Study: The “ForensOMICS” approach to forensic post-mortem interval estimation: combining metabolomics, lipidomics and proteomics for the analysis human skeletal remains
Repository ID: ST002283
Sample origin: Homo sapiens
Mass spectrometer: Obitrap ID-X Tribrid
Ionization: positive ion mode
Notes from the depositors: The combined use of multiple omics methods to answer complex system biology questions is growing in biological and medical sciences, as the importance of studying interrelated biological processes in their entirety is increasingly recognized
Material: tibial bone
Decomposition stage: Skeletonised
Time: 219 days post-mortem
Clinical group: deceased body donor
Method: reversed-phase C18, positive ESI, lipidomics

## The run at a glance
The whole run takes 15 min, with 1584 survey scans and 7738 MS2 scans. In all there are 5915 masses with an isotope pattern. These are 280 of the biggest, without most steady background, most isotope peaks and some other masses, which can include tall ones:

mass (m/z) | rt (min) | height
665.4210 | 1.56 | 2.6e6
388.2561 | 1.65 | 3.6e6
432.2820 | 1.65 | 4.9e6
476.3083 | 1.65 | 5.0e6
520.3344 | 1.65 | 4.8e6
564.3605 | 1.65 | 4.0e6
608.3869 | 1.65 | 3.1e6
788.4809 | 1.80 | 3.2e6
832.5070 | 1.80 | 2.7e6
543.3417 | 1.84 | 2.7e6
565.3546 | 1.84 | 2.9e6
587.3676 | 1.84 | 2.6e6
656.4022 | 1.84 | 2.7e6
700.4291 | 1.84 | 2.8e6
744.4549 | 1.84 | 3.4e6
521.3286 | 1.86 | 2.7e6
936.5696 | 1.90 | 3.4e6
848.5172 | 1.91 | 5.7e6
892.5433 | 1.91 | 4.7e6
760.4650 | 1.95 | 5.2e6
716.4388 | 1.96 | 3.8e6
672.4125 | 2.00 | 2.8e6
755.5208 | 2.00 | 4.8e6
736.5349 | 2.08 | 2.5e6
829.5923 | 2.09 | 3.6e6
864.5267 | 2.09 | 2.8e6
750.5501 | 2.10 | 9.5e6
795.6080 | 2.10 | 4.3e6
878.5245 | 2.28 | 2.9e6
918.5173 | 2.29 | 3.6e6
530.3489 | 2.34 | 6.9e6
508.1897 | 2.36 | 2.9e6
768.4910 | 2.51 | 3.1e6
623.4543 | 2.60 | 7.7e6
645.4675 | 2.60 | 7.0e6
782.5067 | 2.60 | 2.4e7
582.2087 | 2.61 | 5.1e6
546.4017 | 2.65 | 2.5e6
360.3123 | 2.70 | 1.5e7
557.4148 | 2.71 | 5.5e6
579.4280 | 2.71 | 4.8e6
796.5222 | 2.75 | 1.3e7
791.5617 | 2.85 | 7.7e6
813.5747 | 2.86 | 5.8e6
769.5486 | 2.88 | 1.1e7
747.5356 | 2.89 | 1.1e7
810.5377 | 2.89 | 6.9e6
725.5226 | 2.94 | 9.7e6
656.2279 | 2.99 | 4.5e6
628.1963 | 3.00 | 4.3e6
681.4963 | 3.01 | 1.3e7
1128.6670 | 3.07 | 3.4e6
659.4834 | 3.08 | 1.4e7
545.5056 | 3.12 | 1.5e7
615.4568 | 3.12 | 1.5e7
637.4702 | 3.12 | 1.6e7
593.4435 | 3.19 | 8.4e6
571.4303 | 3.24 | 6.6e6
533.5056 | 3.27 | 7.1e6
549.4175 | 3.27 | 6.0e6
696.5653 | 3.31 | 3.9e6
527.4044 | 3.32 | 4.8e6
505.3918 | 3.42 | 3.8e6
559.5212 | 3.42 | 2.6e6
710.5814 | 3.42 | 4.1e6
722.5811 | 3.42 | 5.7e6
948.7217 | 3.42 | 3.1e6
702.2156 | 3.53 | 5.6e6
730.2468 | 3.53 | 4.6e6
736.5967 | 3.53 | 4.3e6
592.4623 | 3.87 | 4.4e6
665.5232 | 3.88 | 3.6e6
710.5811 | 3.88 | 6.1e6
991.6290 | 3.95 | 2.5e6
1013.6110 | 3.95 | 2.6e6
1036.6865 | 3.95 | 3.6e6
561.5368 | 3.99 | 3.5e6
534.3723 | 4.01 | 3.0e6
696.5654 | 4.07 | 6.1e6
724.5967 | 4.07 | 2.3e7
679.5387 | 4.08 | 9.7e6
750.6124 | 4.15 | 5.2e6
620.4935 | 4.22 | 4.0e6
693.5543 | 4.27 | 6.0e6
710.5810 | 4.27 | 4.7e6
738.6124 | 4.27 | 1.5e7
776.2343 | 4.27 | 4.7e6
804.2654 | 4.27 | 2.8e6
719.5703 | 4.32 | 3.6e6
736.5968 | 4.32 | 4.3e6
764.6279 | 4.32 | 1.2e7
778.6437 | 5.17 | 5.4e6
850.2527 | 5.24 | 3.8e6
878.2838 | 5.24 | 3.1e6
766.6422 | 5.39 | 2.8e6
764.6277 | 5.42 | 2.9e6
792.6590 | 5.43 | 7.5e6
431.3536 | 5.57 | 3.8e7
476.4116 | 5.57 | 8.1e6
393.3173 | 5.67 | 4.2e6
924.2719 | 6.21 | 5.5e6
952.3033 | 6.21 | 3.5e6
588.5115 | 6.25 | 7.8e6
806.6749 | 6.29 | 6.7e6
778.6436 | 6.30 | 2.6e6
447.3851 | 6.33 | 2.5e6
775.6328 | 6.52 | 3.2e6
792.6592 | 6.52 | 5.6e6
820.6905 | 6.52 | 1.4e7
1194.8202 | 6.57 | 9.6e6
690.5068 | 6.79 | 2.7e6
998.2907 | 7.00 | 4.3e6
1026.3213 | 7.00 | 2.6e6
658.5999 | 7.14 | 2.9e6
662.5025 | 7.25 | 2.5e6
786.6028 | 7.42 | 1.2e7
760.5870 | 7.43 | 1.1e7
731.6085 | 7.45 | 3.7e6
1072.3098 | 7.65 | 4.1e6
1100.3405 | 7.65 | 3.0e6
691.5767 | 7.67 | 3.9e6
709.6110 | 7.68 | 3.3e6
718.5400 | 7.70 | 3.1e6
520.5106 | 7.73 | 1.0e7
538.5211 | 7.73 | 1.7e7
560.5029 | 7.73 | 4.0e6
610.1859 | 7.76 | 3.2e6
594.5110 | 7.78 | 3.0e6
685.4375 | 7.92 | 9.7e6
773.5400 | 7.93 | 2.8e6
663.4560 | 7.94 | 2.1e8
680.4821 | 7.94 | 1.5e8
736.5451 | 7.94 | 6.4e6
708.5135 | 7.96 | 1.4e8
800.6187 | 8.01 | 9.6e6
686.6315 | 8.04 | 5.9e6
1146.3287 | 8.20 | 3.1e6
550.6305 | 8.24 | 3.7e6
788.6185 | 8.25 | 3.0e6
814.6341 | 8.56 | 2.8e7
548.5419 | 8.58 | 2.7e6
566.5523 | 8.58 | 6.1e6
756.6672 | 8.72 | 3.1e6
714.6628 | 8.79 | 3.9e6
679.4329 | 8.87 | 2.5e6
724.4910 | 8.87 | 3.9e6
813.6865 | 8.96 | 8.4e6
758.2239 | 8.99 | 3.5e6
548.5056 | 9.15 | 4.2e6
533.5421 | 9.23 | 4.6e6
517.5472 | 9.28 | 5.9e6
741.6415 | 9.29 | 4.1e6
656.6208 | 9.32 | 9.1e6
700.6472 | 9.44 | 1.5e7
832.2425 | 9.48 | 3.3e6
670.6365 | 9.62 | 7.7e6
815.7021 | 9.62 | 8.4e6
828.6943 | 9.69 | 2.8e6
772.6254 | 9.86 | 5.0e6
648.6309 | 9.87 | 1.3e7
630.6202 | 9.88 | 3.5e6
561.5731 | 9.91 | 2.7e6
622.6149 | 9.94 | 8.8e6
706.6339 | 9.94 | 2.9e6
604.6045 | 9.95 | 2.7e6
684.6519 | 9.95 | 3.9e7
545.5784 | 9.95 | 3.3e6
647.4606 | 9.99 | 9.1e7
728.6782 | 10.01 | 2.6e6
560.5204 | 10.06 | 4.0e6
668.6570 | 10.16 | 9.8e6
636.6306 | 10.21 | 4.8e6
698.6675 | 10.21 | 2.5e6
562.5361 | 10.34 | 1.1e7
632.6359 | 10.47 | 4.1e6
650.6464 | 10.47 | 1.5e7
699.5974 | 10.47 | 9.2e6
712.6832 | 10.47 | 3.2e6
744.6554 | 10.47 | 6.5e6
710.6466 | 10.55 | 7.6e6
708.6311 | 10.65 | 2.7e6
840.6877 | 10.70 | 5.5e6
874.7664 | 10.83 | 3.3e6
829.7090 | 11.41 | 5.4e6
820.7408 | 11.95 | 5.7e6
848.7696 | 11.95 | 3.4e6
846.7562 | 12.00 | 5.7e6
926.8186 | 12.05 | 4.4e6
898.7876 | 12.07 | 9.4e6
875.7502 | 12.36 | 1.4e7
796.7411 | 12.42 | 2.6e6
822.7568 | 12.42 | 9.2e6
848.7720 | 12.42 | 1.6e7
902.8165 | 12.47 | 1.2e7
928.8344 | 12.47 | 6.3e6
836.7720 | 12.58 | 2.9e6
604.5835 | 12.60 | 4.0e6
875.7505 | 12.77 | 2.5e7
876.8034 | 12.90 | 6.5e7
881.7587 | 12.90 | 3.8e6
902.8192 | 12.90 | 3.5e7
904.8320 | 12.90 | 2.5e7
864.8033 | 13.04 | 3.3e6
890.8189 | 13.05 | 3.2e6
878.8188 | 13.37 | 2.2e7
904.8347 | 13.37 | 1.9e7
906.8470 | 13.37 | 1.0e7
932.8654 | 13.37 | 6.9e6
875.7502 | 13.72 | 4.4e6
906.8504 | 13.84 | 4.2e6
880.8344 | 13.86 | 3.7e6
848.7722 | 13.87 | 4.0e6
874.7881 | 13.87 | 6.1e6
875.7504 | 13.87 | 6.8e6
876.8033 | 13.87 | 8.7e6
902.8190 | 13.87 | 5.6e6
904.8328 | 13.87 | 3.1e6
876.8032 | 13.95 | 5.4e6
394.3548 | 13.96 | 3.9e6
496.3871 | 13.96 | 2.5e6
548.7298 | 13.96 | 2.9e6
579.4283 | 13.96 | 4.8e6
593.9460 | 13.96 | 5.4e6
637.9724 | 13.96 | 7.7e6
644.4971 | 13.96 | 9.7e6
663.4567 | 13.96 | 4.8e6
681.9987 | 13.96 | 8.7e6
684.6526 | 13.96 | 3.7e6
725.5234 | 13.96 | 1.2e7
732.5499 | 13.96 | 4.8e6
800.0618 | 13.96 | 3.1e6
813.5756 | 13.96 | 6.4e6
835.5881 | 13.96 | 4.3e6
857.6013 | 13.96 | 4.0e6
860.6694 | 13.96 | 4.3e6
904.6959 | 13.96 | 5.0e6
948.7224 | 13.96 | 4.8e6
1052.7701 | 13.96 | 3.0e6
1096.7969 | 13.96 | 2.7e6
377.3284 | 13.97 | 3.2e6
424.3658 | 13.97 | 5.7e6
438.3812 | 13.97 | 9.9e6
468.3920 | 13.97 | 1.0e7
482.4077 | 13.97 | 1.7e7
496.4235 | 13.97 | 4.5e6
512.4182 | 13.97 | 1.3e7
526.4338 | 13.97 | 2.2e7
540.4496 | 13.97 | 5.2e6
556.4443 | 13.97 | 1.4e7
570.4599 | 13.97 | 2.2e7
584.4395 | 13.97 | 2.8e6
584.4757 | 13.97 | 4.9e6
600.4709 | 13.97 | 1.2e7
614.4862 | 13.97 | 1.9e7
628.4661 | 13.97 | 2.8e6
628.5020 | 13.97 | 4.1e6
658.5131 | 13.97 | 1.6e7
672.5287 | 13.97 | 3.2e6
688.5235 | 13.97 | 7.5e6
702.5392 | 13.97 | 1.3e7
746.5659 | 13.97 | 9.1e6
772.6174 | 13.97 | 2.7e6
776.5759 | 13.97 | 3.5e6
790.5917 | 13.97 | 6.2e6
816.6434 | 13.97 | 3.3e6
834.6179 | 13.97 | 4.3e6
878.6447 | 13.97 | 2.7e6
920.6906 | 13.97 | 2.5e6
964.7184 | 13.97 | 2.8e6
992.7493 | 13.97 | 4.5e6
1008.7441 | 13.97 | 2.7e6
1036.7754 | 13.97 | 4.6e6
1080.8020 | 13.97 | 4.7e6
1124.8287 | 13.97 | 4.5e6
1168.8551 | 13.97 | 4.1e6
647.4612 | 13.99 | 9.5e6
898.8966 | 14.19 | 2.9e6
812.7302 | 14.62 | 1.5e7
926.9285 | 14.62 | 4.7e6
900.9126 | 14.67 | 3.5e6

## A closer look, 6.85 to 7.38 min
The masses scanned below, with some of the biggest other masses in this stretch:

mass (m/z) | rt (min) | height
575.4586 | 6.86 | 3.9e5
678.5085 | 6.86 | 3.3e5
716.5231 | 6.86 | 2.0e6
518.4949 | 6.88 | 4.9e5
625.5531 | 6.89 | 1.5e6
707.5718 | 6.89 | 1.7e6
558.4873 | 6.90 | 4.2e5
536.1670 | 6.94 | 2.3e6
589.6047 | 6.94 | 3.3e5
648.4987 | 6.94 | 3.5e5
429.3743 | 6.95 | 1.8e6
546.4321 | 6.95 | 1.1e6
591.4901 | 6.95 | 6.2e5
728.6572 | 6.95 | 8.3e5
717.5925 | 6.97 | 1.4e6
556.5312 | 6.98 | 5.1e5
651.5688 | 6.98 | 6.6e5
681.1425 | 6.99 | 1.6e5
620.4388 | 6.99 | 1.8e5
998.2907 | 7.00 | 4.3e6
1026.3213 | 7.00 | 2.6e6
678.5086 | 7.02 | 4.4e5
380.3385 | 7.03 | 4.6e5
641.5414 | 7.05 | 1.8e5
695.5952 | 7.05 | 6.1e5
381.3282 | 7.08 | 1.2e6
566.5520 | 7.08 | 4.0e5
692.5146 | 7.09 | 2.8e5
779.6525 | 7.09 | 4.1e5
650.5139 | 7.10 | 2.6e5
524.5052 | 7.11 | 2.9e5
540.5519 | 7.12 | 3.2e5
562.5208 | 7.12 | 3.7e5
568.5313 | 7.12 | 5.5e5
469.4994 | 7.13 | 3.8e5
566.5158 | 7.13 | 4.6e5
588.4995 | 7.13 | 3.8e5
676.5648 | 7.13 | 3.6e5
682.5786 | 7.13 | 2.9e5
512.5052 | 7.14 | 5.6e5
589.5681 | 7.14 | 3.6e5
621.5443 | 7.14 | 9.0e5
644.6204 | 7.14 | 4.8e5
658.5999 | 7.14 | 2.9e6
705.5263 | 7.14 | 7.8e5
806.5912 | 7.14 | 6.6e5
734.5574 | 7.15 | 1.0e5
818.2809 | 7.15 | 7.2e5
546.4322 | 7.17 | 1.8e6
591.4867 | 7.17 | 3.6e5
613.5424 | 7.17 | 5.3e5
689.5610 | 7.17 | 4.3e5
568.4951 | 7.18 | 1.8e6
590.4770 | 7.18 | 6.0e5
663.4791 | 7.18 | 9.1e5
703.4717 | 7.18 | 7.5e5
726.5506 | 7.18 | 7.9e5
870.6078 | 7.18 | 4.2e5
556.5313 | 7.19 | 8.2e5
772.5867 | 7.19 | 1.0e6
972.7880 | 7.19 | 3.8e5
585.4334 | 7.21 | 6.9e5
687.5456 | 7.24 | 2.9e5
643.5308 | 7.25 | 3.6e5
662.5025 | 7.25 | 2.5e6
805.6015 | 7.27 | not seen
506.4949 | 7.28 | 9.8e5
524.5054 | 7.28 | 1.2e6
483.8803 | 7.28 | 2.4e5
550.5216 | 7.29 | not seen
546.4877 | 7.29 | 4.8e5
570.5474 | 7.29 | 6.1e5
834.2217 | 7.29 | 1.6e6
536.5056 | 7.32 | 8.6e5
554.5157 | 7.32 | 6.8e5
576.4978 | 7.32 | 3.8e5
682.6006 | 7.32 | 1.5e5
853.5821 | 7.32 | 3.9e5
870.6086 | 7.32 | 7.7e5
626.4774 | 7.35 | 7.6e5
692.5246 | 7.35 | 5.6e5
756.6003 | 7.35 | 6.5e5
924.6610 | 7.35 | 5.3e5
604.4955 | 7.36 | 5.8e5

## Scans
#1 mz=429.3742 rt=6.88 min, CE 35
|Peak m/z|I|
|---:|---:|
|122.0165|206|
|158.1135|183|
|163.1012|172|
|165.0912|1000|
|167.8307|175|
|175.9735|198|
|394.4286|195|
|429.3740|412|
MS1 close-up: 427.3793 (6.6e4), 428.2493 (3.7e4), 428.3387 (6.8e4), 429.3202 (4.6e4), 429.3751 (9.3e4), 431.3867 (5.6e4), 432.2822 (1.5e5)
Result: Ion formula probably C29H49O2+. This scan alone may not settle the call.

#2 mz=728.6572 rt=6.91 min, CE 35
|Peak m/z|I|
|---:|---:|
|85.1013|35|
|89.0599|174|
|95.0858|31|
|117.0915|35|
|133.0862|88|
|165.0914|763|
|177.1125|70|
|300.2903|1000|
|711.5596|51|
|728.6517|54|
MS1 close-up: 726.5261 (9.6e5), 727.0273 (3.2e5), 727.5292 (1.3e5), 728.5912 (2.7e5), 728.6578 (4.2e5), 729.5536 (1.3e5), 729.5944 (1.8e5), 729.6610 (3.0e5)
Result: Ranked ion formulas (unconfirmed): C47H86NO4+, score 0.89. If right, neutral C47H82O4, [M+NH4]+. Assuming C47H86NO4+: peaks explained: 300.2903 C18H38NO2+, 165.0914 C10H13O2+.

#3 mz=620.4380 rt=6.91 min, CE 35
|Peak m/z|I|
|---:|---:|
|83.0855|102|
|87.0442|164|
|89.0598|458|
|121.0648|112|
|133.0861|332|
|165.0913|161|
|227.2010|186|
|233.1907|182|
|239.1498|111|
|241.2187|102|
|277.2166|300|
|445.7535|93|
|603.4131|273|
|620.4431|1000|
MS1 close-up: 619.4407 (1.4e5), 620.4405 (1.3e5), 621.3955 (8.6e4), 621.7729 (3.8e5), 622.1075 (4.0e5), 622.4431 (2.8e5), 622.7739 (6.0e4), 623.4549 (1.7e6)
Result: Small ions: 165.0913 C10H13O2+, 121.0648 C8H9O+, 89.0598 C4H9O2+, 87.0442 C4H7O2+, 83.0855 C6H11+.

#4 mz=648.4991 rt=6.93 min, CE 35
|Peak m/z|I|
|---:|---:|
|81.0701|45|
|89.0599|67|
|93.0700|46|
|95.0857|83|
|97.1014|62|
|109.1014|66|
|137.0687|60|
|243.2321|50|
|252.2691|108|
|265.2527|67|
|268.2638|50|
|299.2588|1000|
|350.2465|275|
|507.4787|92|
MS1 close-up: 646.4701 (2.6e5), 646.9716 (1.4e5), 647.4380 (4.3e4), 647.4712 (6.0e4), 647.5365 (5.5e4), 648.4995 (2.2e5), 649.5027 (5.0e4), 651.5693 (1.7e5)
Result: C35H71NO7P+; most likely C35H70NO7P as [M+H]+. No structure assigned. Estimated probability 0.97. Class: Glycerophospholipids.
Annotated peaks:
  m/z 81.0701 C6H9+
  m/z 93.0700 C7H9+
  m/z 95.0857 C7H11+
  m/z 97.1014 C7H13+
  m/z 109.1014 C8H13+
  m/z 243.2321 C15H31O2+
  m/z 252.2691 C17H34N+
  m/z 265.2527 C18H33O+
  m/z 268.2638 C17H34NO+
  m/z 299.2588 C18H35O3+
  m/z 350.2465 C17H37NO4P+
  m/z 507.4787 C33H63O3+

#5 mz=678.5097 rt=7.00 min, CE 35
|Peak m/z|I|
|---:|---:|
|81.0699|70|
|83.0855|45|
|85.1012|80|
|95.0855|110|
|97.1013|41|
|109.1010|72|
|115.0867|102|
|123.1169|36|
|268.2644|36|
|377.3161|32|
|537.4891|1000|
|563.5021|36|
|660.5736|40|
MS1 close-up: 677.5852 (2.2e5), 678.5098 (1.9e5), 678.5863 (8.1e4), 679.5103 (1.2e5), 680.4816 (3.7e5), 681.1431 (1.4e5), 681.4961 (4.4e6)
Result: Level 3: PE 31:0 | C36H72NO8P | [M+H]+.
Annotated peaks:
  m/z 81.0699 C6H9+
  m/z 83.0855 C6H11+
  m/z 85.1012 C6H13+
  m/z 95.0855 C7H11+
  m/z 97.1013 C7H13+
  m/z 109.1010 C8H13+
  m/z 537.4891 C34H65O4+

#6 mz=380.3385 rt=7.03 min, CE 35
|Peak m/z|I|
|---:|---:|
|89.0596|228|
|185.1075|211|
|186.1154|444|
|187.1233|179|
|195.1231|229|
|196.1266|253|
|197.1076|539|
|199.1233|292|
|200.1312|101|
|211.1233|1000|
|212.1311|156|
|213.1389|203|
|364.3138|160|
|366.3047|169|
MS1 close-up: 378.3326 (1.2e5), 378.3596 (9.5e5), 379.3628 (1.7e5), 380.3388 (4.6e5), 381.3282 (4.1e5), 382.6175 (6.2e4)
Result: Small ions: 89.0596 C4H9O2+.

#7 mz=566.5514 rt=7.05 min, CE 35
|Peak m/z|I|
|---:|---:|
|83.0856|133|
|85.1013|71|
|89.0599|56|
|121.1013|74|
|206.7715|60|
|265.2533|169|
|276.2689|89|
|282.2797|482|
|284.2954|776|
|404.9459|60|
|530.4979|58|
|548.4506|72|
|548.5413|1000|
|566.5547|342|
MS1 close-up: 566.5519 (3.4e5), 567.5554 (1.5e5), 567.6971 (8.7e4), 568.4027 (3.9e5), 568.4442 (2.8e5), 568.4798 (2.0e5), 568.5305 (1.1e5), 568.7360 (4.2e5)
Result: C36H72NO3+; most likely C36H71NO3 as [M+H]+. No structure assigned. Estimated probability 0.94.
Annotated peaks:
  m/z 83.0856 C6H11+
  m/z 85.1013 C6H13+
  m/z 121.1013 C9H13+
  m/z 265.2533 C18H33O+
  m/z 276.2689 C19H34N+
  m/z 282.2797 C18H36NO+
  m/z 284.2954 C18H38NO+
  m/z 548.5413 C36H70NO2+ loss of H2O
  m/z 566.5547 C36H72NO3+ (precursor)

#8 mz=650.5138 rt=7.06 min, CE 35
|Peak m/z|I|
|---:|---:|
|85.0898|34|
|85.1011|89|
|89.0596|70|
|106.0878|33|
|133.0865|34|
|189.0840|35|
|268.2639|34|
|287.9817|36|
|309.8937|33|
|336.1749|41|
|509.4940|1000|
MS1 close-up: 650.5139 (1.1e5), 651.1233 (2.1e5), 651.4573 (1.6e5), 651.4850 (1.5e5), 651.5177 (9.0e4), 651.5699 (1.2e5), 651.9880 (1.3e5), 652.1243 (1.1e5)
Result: Composition C35H73NO7P+; not identified further. Estimated probability 0.99. Class: Glycerophospholipids.
Annotated peaks:
  m/z 85.1011 C6H13+
  m/z 509.4940 C33H65O3+

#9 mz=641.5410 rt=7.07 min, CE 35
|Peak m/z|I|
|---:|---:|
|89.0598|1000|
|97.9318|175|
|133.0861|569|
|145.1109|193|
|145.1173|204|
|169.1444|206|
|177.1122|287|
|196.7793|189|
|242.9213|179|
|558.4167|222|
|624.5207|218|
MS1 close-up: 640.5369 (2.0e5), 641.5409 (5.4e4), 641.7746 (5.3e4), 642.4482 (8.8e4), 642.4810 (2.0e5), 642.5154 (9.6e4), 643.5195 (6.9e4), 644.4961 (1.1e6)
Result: Small ions: 169.1444 C8H17N4+, 89.0598 C4H9O2+.

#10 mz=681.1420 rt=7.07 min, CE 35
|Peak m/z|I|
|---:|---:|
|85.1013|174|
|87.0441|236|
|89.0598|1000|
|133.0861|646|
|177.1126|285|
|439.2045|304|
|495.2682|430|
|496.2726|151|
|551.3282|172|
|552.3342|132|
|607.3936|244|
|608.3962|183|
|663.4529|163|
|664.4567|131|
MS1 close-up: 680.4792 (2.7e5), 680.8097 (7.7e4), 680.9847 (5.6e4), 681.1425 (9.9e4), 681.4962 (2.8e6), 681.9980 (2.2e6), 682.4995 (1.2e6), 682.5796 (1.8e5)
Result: Small ions: 89.0598 C4H9O2+, 87.0441 C4H7O2+, 85.1013 C6H13+. The spectrum may be mixed.

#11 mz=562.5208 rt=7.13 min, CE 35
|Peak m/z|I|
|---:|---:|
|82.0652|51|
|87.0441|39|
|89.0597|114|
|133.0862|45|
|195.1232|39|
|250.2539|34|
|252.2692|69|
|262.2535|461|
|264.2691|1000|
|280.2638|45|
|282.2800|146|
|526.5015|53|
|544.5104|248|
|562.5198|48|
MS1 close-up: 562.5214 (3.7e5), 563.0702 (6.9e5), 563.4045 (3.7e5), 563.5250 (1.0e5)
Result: C36H68NO3+; most likely C36H67NO3 as [M+H]+. No structure assigned. Estimated probability 0.92.
Annotated peaks:
  m/z 82.0652 C5H8N+
  m/z 252.2692 C17H34N+
  m/z 262.2535 C18H32N+
  m/z 264.2691 C18H34N+
  m/z 280.2638 C18H34NO+
  m/z 282.2800 C18H36NO+
  m/z 544.5104 C36H66NO2+ loss of H2O
  m/z 562.5198 C36H68NO3+ (precursor)

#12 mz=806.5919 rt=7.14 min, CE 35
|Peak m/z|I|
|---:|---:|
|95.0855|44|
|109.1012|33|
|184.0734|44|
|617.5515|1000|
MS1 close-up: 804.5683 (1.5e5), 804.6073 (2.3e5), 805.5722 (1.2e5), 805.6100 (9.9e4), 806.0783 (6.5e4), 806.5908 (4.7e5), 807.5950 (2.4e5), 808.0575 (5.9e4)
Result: [M+NH4]+ of PG 37:2, C43H81O10P (rule-based lipid annotation). Sum composition; the individual chains are not resolved.
Annotated peaks:
  m/z 95.0855 C7H11+
  m/z 617.5515 C40H73O4+

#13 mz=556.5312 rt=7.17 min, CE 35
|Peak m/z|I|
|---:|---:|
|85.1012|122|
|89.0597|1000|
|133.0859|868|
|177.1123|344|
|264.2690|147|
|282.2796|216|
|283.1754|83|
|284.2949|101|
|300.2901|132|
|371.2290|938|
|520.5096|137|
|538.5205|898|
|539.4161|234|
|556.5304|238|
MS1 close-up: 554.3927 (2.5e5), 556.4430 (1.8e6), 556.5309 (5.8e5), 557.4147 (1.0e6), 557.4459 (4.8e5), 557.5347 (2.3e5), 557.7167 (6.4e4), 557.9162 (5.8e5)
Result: C34H70NO4+; most likely C34H69NO4 as [M+H]+. No structure assigned. Estimated probability 0.93.
Annotated peaks:
  m/z 85.1012 C6H13+
  m/z 264.2690 C18H34N+
  m/z 282.2796 C18H36NO+
  m/z 284.2949 C18H38NO+
  m/z 300.2901 C18H38NO2+
  m/z 520.5096 C34H66NO2+ loss of 2 H2O
  m/z 538.5205 C34H68NO3+ loss of H2O
  m/z 556.5304 C34H70NO4+ (precursor)

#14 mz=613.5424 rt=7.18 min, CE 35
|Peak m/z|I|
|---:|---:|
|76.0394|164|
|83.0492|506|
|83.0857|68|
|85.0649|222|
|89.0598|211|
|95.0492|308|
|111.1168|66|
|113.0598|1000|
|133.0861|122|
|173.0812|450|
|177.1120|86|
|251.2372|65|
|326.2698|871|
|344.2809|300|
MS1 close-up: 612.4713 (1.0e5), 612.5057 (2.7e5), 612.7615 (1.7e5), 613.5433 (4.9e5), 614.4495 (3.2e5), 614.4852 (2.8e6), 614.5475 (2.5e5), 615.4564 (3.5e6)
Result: C37H73O6+; most likely C37H72O6 as [M+H]+. No structure assigned. This scan alone may not settle the call. Estimated probability 0.79.
Annotated peaks:
  m/z 83.0492 C5H7O+
  m/z 83.0857 C6H11+
  m/z 85.0649 C5H9O+
  m/z 95.0492 C6H7O+
  m/z 111.1168 C8H15+
  m/z 113.0598 C6H9O2+
  m/z 173.0812 C8H13O4+
  m/z 251.2372 C17H31O+

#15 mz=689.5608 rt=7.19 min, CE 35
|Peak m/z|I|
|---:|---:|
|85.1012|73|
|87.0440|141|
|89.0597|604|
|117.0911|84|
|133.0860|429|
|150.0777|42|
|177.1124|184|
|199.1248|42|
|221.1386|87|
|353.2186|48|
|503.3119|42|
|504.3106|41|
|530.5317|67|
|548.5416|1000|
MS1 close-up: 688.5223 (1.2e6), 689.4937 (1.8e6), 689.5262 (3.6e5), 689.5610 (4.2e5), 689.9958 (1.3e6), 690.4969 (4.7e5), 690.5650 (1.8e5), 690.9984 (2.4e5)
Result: C38H78N2O6P+; most likely C38H77N2O6P as [M+H]+. No structure assigned. Estimated probability 0.95. Class: Organic phosphoric acids and derivatives.
Annotated peaks:
  m/z 85.1012 C6H13+
  m/z 87.0440 C4H7O2+
  m/z 117.0911 C6H13O2+
  m/z 530.5317 C36H68NO+
  m/z 548.5416 C36H70NO2+

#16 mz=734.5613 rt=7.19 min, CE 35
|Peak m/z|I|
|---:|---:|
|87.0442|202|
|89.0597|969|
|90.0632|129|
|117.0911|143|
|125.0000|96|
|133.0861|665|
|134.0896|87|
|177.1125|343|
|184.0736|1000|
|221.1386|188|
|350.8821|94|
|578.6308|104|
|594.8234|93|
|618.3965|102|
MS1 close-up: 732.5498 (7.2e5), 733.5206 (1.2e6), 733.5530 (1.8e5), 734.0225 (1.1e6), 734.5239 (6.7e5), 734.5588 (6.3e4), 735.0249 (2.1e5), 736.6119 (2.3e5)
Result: Small ions: 117.0911 C6H13O2+, 89.0597 C4H9O2+, 87.0442 C4H7O2+. The spectrum may be mixed.

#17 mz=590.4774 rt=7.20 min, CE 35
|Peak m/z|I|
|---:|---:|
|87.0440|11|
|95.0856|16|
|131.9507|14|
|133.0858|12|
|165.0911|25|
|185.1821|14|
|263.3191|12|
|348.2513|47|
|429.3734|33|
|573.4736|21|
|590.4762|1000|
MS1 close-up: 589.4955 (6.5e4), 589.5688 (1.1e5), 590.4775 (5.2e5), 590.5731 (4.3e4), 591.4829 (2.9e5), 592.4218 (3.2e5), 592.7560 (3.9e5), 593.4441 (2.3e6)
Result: C34H65NNaO5+; most likely C34H65NO5 as [M+Na]+. No structure assigned. Estimated probability 0.93. Class: Carboxylic acids and derivatives. This ion alone may not settle the call.
Annotated peaks:
  m/z 87.0440 C4H7O2+
  m/z 95.0856 C7H11+
  m/z 165.0911 C10H13O2+
  m/z 348.2513 C19H35NNaO3+
  m/z 590.4762 C34H65NNaO5+ (precursor)

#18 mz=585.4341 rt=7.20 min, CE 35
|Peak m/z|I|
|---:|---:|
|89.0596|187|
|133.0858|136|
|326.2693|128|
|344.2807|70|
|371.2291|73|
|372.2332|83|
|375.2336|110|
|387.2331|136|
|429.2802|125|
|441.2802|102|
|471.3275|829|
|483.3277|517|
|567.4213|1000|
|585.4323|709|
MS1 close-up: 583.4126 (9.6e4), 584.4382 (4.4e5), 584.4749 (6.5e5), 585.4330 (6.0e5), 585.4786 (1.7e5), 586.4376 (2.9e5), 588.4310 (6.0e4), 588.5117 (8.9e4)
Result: Mass differences fit H2O to 567.4213. Small ions: 89.0596 C4H9O2+. Ranked ion formulas (unconfirmed): C28H61N2O10+, score 0.24.

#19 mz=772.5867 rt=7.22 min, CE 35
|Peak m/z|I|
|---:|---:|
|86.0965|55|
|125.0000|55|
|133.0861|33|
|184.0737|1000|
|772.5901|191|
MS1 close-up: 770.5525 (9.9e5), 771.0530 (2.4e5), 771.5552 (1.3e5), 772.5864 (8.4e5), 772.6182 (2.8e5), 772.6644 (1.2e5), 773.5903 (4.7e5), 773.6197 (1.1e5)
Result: Composition C43H83NO8P+; not identified further. Estimated probability 1.00. Class: Glycerophospholipids.
Annotated peaks:
  m/z 86.0965 C5H12N+
  m/z 125.0000 C2H6O4P+
  m/z 184.0737 C5H15NO4P+
  m/z 772.5901 C43H83NO8P+ (precursor)

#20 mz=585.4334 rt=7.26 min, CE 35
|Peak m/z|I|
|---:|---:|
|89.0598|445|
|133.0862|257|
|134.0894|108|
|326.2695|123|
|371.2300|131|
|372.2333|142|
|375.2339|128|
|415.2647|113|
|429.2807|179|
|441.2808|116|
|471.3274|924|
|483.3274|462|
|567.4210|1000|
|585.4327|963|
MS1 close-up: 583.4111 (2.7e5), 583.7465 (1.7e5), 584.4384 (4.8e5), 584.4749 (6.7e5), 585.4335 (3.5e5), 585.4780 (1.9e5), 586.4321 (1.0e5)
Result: Mass differences fit H2O to 567.4210. Small ions: 89.0598 C4H9O2+.

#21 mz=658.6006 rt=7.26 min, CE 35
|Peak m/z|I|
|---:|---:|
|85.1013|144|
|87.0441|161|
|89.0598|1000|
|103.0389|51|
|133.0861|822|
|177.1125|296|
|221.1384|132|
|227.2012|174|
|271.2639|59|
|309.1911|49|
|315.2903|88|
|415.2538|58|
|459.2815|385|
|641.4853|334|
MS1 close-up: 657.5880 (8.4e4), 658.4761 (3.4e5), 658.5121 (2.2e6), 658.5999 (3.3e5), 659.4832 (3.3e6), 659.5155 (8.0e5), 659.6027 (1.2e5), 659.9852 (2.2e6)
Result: Small ions: 103.0389 C4H7O3+, 89.0598 C4H9O2+, 87.0441 C4H7O2+, 85.1013 C6H13+. The spectrum may be mixed.

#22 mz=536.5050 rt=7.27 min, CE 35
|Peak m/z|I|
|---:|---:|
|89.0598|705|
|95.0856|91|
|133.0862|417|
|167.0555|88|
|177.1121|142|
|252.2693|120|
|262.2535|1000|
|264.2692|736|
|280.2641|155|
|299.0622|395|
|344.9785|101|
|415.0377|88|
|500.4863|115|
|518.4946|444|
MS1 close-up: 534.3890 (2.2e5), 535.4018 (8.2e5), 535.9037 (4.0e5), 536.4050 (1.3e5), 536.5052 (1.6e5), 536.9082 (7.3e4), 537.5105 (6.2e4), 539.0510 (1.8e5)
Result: A weak lead: Cer 34:2;O2, C34H65NO3, [M+H]+. Estimated probability 0.54. The spectrum may be mixed.
Annotated peaks:
  m/z 95.0856 C7H11+
  m/z 252.2693 C17H34N+
  m/z 262.2535 C18H32N+
  m/z 264.2692 C18H34N+
  m/z 280.2641 C18H34NO+
  m/z 518.4946 C34H64NO2+ loss of H2O

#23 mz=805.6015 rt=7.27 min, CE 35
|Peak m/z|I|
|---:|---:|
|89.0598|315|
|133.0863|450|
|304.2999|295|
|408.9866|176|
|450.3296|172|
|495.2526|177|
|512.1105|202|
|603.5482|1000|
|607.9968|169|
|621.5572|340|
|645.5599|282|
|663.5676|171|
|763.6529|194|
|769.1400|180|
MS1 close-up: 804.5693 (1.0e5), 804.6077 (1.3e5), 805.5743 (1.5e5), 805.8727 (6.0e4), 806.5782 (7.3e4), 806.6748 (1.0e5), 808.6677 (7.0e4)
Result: Small ions: 89.0598 C4H9O2+.

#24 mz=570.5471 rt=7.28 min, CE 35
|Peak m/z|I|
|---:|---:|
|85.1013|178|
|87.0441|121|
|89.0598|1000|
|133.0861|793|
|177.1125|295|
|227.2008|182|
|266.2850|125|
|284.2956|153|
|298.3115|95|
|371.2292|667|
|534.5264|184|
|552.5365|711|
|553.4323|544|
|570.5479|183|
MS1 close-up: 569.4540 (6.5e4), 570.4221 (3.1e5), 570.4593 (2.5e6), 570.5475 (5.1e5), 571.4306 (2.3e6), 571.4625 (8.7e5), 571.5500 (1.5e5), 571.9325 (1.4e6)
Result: A weak lead: Cer 35:0;O3, C35H71NO4, [M+H]+. Estimated probability 0.68. The spectrum may be mixed.
Annotated peaks:
  m/z 85.1013 C6H13+
  m/z 87.0441 C4H7O2+
  m/z 227.2008 C14H27O2+
  m/z 266.2850 C18H36N+
  m/z 284.2956 C18H38NO+
  m/z 298.3115 C19H40NO+
  m/z 534.5264 C35H68NO2+ loss of 2 H2O
  m/z 552.5365 C35H70NO3+ loss of H2O
  m/z 570.5479 C35H72NO4+ (precursor)

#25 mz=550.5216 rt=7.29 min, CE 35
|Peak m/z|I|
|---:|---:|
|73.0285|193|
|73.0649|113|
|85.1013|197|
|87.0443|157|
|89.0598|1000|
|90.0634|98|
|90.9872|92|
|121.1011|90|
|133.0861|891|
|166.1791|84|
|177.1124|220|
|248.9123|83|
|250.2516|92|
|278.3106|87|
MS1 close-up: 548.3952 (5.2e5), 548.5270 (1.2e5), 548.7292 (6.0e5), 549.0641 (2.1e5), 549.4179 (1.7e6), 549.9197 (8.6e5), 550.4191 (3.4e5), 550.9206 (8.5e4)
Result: Small ions: 121.1011 C9H13+, 89.0598 C4H9O2+, 87.0443 C4H7O2+, 85.1013 C6H13+, 73.0649 C4H9O+, 73.0285 C3H5O2+.

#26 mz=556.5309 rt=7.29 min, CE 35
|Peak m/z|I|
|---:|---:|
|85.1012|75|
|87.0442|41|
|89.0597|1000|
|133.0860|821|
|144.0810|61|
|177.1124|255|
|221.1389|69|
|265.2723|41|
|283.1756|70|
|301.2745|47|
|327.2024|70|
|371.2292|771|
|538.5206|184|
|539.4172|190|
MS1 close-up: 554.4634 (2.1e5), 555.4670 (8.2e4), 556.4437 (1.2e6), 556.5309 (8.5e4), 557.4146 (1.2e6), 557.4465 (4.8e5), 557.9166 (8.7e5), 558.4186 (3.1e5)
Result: Ion formula probably C34H70NO4+. Estimated probability 0.66. The spectrum may be mixed.
Annotated peaks:
  m/z 85.1012 C6H13+
  m/z 87.0442 C4H7O2+
  m/z 301.2745 C18H37O3+
  m/z 538.5206 C34H68NO3+ loss of H2O

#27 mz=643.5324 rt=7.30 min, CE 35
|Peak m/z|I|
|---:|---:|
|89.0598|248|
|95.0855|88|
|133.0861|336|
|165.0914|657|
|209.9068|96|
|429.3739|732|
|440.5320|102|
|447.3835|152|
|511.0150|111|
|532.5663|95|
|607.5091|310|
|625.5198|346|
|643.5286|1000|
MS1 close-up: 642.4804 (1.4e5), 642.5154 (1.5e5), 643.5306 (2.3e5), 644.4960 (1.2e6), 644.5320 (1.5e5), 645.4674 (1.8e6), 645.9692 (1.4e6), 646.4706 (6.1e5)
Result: C41H71O5+; most likely C41H70O5 as [M+H]+. No structure assigned. Estimated probability 0.85.
Annotated peaks:
  m/z 95.0855 C7H11+
  m/z 165.0914 C10H13O2+
  m/z 429.3739 C29H49O2+
  m/z 447.3835 C29H51O3+
  m/z 607.5091 C41H67O3+ loss of 2 H2O
  m/z 625.5198 C41H69O4+ loss of H2O
  m/z 643.5286 C41H71O5+ (precursor)

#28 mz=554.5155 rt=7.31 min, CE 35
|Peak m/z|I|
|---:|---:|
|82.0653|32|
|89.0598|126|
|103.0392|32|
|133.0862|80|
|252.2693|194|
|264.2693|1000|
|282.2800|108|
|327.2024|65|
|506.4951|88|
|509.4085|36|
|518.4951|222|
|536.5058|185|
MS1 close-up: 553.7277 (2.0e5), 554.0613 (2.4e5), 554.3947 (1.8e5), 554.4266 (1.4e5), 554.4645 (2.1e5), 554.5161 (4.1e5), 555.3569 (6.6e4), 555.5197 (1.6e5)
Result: C34H68NO4+; most likely C34H67NO4 as [M+H]+. No structure assigned. Estimated probability 0.95.
Annotated peaks:
  m/z 252.2693 C17H34N+
  m/z 264.2693 C18H34N+
  m/z 282.2800 C18H36NO+
  m/z 506.4951 C33H64NO2+ loss of CH4O2
  m/z 518.4951 C34H64NO2+ loss of 2 H2O
  m/z 536.5058 C34H66NO3+ loss of H2O

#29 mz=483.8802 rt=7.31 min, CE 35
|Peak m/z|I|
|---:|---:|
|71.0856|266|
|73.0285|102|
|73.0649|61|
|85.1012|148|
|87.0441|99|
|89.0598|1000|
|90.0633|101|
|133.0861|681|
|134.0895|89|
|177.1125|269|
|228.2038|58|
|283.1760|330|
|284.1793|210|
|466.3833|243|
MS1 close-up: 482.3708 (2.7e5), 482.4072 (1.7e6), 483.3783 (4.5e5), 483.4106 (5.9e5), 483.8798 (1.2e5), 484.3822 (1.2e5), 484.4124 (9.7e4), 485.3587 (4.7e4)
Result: Small ions: 89.0598 C4H9O2+, 87.0441 C4H7O2+, 85.1012 C6H13+, 73.0649 C4H9O+, 73.0285 C3H5O2+, 71.0856 C5H11+. The spectrum may be mixed.

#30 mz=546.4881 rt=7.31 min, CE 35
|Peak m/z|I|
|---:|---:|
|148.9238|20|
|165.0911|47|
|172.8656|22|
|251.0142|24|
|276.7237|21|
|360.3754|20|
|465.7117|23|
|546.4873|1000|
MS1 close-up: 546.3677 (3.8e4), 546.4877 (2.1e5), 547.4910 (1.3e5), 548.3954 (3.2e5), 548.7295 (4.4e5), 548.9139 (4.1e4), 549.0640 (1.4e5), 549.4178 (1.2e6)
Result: Composition C33H65NNaO3+; not identified further. This ion alone may not settle the call.

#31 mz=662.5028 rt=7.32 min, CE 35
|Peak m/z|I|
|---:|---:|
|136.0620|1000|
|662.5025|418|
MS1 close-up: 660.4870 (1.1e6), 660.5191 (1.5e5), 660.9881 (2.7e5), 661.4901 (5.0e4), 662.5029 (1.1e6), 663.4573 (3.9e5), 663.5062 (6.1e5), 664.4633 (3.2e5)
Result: Ion formula probably C40H64N5O3+. This scan alone may not settle the call. Estimated probability 0.79.
Annotated peaks:
  m/z 136.0620 C5H6N5+
  m/z 662.5025 C40H64N5O3+ (precursor)

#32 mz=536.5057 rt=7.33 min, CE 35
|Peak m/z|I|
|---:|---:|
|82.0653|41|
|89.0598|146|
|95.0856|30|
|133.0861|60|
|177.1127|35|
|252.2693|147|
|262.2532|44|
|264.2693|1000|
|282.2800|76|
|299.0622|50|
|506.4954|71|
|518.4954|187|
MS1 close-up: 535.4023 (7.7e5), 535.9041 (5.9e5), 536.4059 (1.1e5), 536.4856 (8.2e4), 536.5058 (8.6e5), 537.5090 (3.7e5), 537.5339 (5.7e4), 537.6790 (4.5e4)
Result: Fragments are those of a ceramide. Mass fits Cer 18:1;O2/16:1, C34H65NO3, as [M+H]+. Double-bond positions are not determined.
Annotated peaks:
  m/z 82.0653 C5H8N+
  m/z 252.2693 C17H34N+
  m/z 262.2532 C18H32N+
  m/z 264.2693 C18H34N+
  m/z 282.2800 C18H36NO+
  m/z 506.4954 C33H64NO2+ loss of CH2O
  m/z 518.4954 C34H64NO2+ loss of H2O

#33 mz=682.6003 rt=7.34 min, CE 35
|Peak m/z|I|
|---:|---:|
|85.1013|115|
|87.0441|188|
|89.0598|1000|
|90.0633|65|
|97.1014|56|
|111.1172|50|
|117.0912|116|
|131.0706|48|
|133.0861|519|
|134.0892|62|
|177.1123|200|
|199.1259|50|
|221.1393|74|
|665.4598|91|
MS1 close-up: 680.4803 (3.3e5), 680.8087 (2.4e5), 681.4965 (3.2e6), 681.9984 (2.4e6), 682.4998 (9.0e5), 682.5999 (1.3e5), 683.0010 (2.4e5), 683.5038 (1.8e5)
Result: Ion formula probably C41H80NO6+. Estimated probability 0.61. The spectrum may be mixed.
Annotated peaks:
  m/z 85.1013 C6H13+
  m/z 87.0441 C4H7O2+
  m/z 97.1014 C7H13+
  m/z 111.1172 C8H15+
  m/z 117.0912 C6H13O2+
  m/z 131.0706 C6H11O3+

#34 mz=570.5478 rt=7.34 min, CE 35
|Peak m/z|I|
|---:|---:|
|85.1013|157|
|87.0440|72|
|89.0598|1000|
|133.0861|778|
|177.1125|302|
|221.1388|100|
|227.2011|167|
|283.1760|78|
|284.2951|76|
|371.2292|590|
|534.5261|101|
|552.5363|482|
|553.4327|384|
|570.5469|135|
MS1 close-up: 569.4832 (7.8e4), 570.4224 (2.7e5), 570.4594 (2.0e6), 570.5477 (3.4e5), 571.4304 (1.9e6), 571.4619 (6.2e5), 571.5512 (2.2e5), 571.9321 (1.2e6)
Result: A weak lead: Cer 35:0;O3, C35H71NO4, [M+H]+. Estimated probability 0.68. The spectrum may be mixed.
Annotated peaks:
  m/z 85.1013 C6H13+
  m/z 87.0440 C4H7O2+
  m/z 227.2011 C14H27O2+
  m/z 284.2951 C18H38NO+
  m/z 534.5261 C35H68NO2+ loss of 2 H2O
  m/z 552.5363 C35H70NO3+ loss of H2O
  m/z 570.5469 C35H72NO4+ (precursor)

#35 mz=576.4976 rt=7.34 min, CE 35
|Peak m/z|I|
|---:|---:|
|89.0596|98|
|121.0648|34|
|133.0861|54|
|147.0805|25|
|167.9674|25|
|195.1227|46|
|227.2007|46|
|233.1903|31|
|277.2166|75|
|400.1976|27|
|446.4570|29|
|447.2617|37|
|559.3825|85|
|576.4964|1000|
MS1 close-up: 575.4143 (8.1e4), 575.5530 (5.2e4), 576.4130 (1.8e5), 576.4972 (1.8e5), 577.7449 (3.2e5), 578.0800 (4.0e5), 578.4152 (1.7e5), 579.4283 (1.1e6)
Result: Appears at about the same time as scan 28, and together they fit one molecule, C34H67NO4, as [M+H]+ there and [M+Na]+ here. Probably Cer 34:1;O3, C34H67NO4, as [M+Na]+. This ion alone may not settle the call. Estimated probability 0.86.
Annotated peaks:
  m/z 121.0648 C8H9O+
  m/z 147.0805 C10H11O+
  m/z 227.2007 C14H27O2+
  m/z 233.1903 C16H25O+
  m/z 277.2166 C18H29O2+
  m/z 576.4964 C34H67NNaO4+ (precursor)

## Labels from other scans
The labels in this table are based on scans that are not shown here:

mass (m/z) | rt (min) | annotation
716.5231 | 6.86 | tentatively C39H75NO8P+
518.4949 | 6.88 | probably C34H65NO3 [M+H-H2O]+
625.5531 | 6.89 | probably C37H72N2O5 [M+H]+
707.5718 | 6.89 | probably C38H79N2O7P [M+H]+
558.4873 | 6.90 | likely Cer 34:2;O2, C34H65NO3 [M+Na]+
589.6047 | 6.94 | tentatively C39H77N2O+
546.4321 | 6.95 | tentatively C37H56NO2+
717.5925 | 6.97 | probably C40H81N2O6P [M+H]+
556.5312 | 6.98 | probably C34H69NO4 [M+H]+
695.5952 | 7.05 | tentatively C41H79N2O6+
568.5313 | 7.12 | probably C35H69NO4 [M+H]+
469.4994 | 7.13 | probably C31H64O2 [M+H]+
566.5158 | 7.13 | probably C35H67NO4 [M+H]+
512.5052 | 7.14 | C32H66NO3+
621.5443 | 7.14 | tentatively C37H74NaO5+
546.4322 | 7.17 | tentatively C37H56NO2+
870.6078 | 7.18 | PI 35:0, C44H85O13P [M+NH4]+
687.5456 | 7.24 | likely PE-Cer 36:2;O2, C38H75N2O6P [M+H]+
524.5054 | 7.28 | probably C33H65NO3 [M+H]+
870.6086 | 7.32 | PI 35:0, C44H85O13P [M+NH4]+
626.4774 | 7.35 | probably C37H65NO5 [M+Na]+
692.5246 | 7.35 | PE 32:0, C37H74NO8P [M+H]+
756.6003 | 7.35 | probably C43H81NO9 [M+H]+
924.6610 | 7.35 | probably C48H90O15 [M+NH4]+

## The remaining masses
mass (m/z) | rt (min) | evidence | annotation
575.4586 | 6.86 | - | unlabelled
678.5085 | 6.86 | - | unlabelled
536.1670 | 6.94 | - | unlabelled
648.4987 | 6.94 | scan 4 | probably C35H70NO7P [M+H]+
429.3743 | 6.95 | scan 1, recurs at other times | tentatively C29H49O2+ (perhaps background, or a peak's tail)
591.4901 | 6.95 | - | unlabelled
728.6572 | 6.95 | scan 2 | unlabelled
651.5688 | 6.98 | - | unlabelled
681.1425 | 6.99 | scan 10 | unlabelled
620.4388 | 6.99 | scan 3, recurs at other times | unlabelled (perhaps background, or a peak's tail)
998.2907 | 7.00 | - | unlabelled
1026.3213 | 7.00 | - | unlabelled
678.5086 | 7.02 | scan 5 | PE 31:0, C36H72NO8P [M+H]+
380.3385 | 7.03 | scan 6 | unlabelled
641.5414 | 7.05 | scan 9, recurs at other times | unlabelled (perhaps background, or a peak's tail)
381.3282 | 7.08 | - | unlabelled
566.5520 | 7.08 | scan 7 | probably C36H71NO3 [M+H]+
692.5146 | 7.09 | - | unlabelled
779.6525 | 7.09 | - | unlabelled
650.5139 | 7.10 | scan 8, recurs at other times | C35H73NO7P+ (perhaps background, or a peak's tail)
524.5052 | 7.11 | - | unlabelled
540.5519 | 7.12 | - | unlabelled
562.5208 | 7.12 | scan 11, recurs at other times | probably C36H67NO3 [M+H]+ (perhaps background, or a peak's tail)
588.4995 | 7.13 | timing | probably [M+Na]+ of the molecule that gives 566.5158 (C35H67NO4)
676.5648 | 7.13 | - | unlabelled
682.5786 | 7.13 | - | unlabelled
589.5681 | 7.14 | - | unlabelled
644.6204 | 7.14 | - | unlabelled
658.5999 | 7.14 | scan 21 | unlabelled
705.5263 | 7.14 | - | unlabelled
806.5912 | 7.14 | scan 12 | PG 37:2 or its isomer BMP, C43H81O10P [M+NH4]+
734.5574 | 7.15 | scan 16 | unlabelled
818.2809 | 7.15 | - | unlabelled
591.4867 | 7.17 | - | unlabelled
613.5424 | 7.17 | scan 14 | probably C37H72O6 [M+H]+
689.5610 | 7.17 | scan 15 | probably C38H77N2O6P [M+H]+
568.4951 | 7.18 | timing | probably [M+H]+ of the molecule that gives 590.4770 (C34H65NO5)
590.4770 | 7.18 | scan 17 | probably C34H65NO5 [M+Na]+
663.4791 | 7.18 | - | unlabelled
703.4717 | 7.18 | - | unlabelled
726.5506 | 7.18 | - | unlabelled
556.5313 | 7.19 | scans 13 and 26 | probably C34H69NO4 [M+H]+
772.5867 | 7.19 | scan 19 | C43H83NO8P+
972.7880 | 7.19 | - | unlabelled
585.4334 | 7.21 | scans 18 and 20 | unlabelled
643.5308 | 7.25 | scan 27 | probably C41H70O5 [M+H]+
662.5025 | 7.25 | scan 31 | tentatively C40H64N5O3+
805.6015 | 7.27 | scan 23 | unlabelled
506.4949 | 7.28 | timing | probably [M+H-H2O]+ of the molecule that gives 524.5054 (C33H65NO3)
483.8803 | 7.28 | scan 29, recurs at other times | unlabelled (perhaps background, or a peak's tail)
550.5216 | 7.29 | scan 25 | unlabelled
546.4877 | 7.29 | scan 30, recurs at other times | probably C33H65NNaO3+ (perhaps background, or a peak's tail)
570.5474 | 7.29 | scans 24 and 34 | tentatively Cer 35:0;O3, C35H71NO4 [M+H]+ (the spectrum may be mixed)
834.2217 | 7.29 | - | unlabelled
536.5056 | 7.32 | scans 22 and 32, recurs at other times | Cer 18:1;O2/16:1, C34H65NO3 [M+H]+ (perhaps background, or a peak's tail)
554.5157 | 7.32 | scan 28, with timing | probably [M+H]+ of the molecule that gives 576.4978 (likely Cer 34:1;O3)
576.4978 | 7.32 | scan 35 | likely Cer 34:1;O3, C34H67NO4 [M+Na]+
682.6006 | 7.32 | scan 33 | tentatively C41H80NO6+ (the spectrum may be mixed)
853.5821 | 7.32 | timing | probably [M+H]+ of the molecule that gives 870.6086 (PI 35:0)
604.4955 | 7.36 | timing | probably [M+H]+ of the molecule that gives 626.4774 (C37H65NO5)

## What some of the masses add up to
- At 7.13 min, 2 masses probably come from one molecule, C35H67NO4: 566.5158 [M+H]+ and 588.4995 [M+Na]+.
- At 7.18 min, 2 masses probably come from one molecule, C34H65NO5: 590.4770 [M+Na]+ and 568.4951 [M+H]+.
- At 7.28 min, 2 masses probably come from one molecule, C33H65NO3: 524.5054 [M+H]+ and 506.4949 [M+H-H2O]+.
- At 7.32 min, 2 masses probably come from one molecule, likely Cer 34:1;O3 (C34H67NO4): 576.4978 [M+Na]+ and 554.5157 [M+H]+.
- At 7.32 min, 2 masses probably come from one molecule, PI 35:0 (C44H85O13P): 870.6086 [M+NH4]+ and 853.5821 [M+H]+.
- At 7.35 min, 2 masses probably come from one molecule, C37H65NO5: 626.4774 [M+Na]+ and 604.4955 [M+H]+.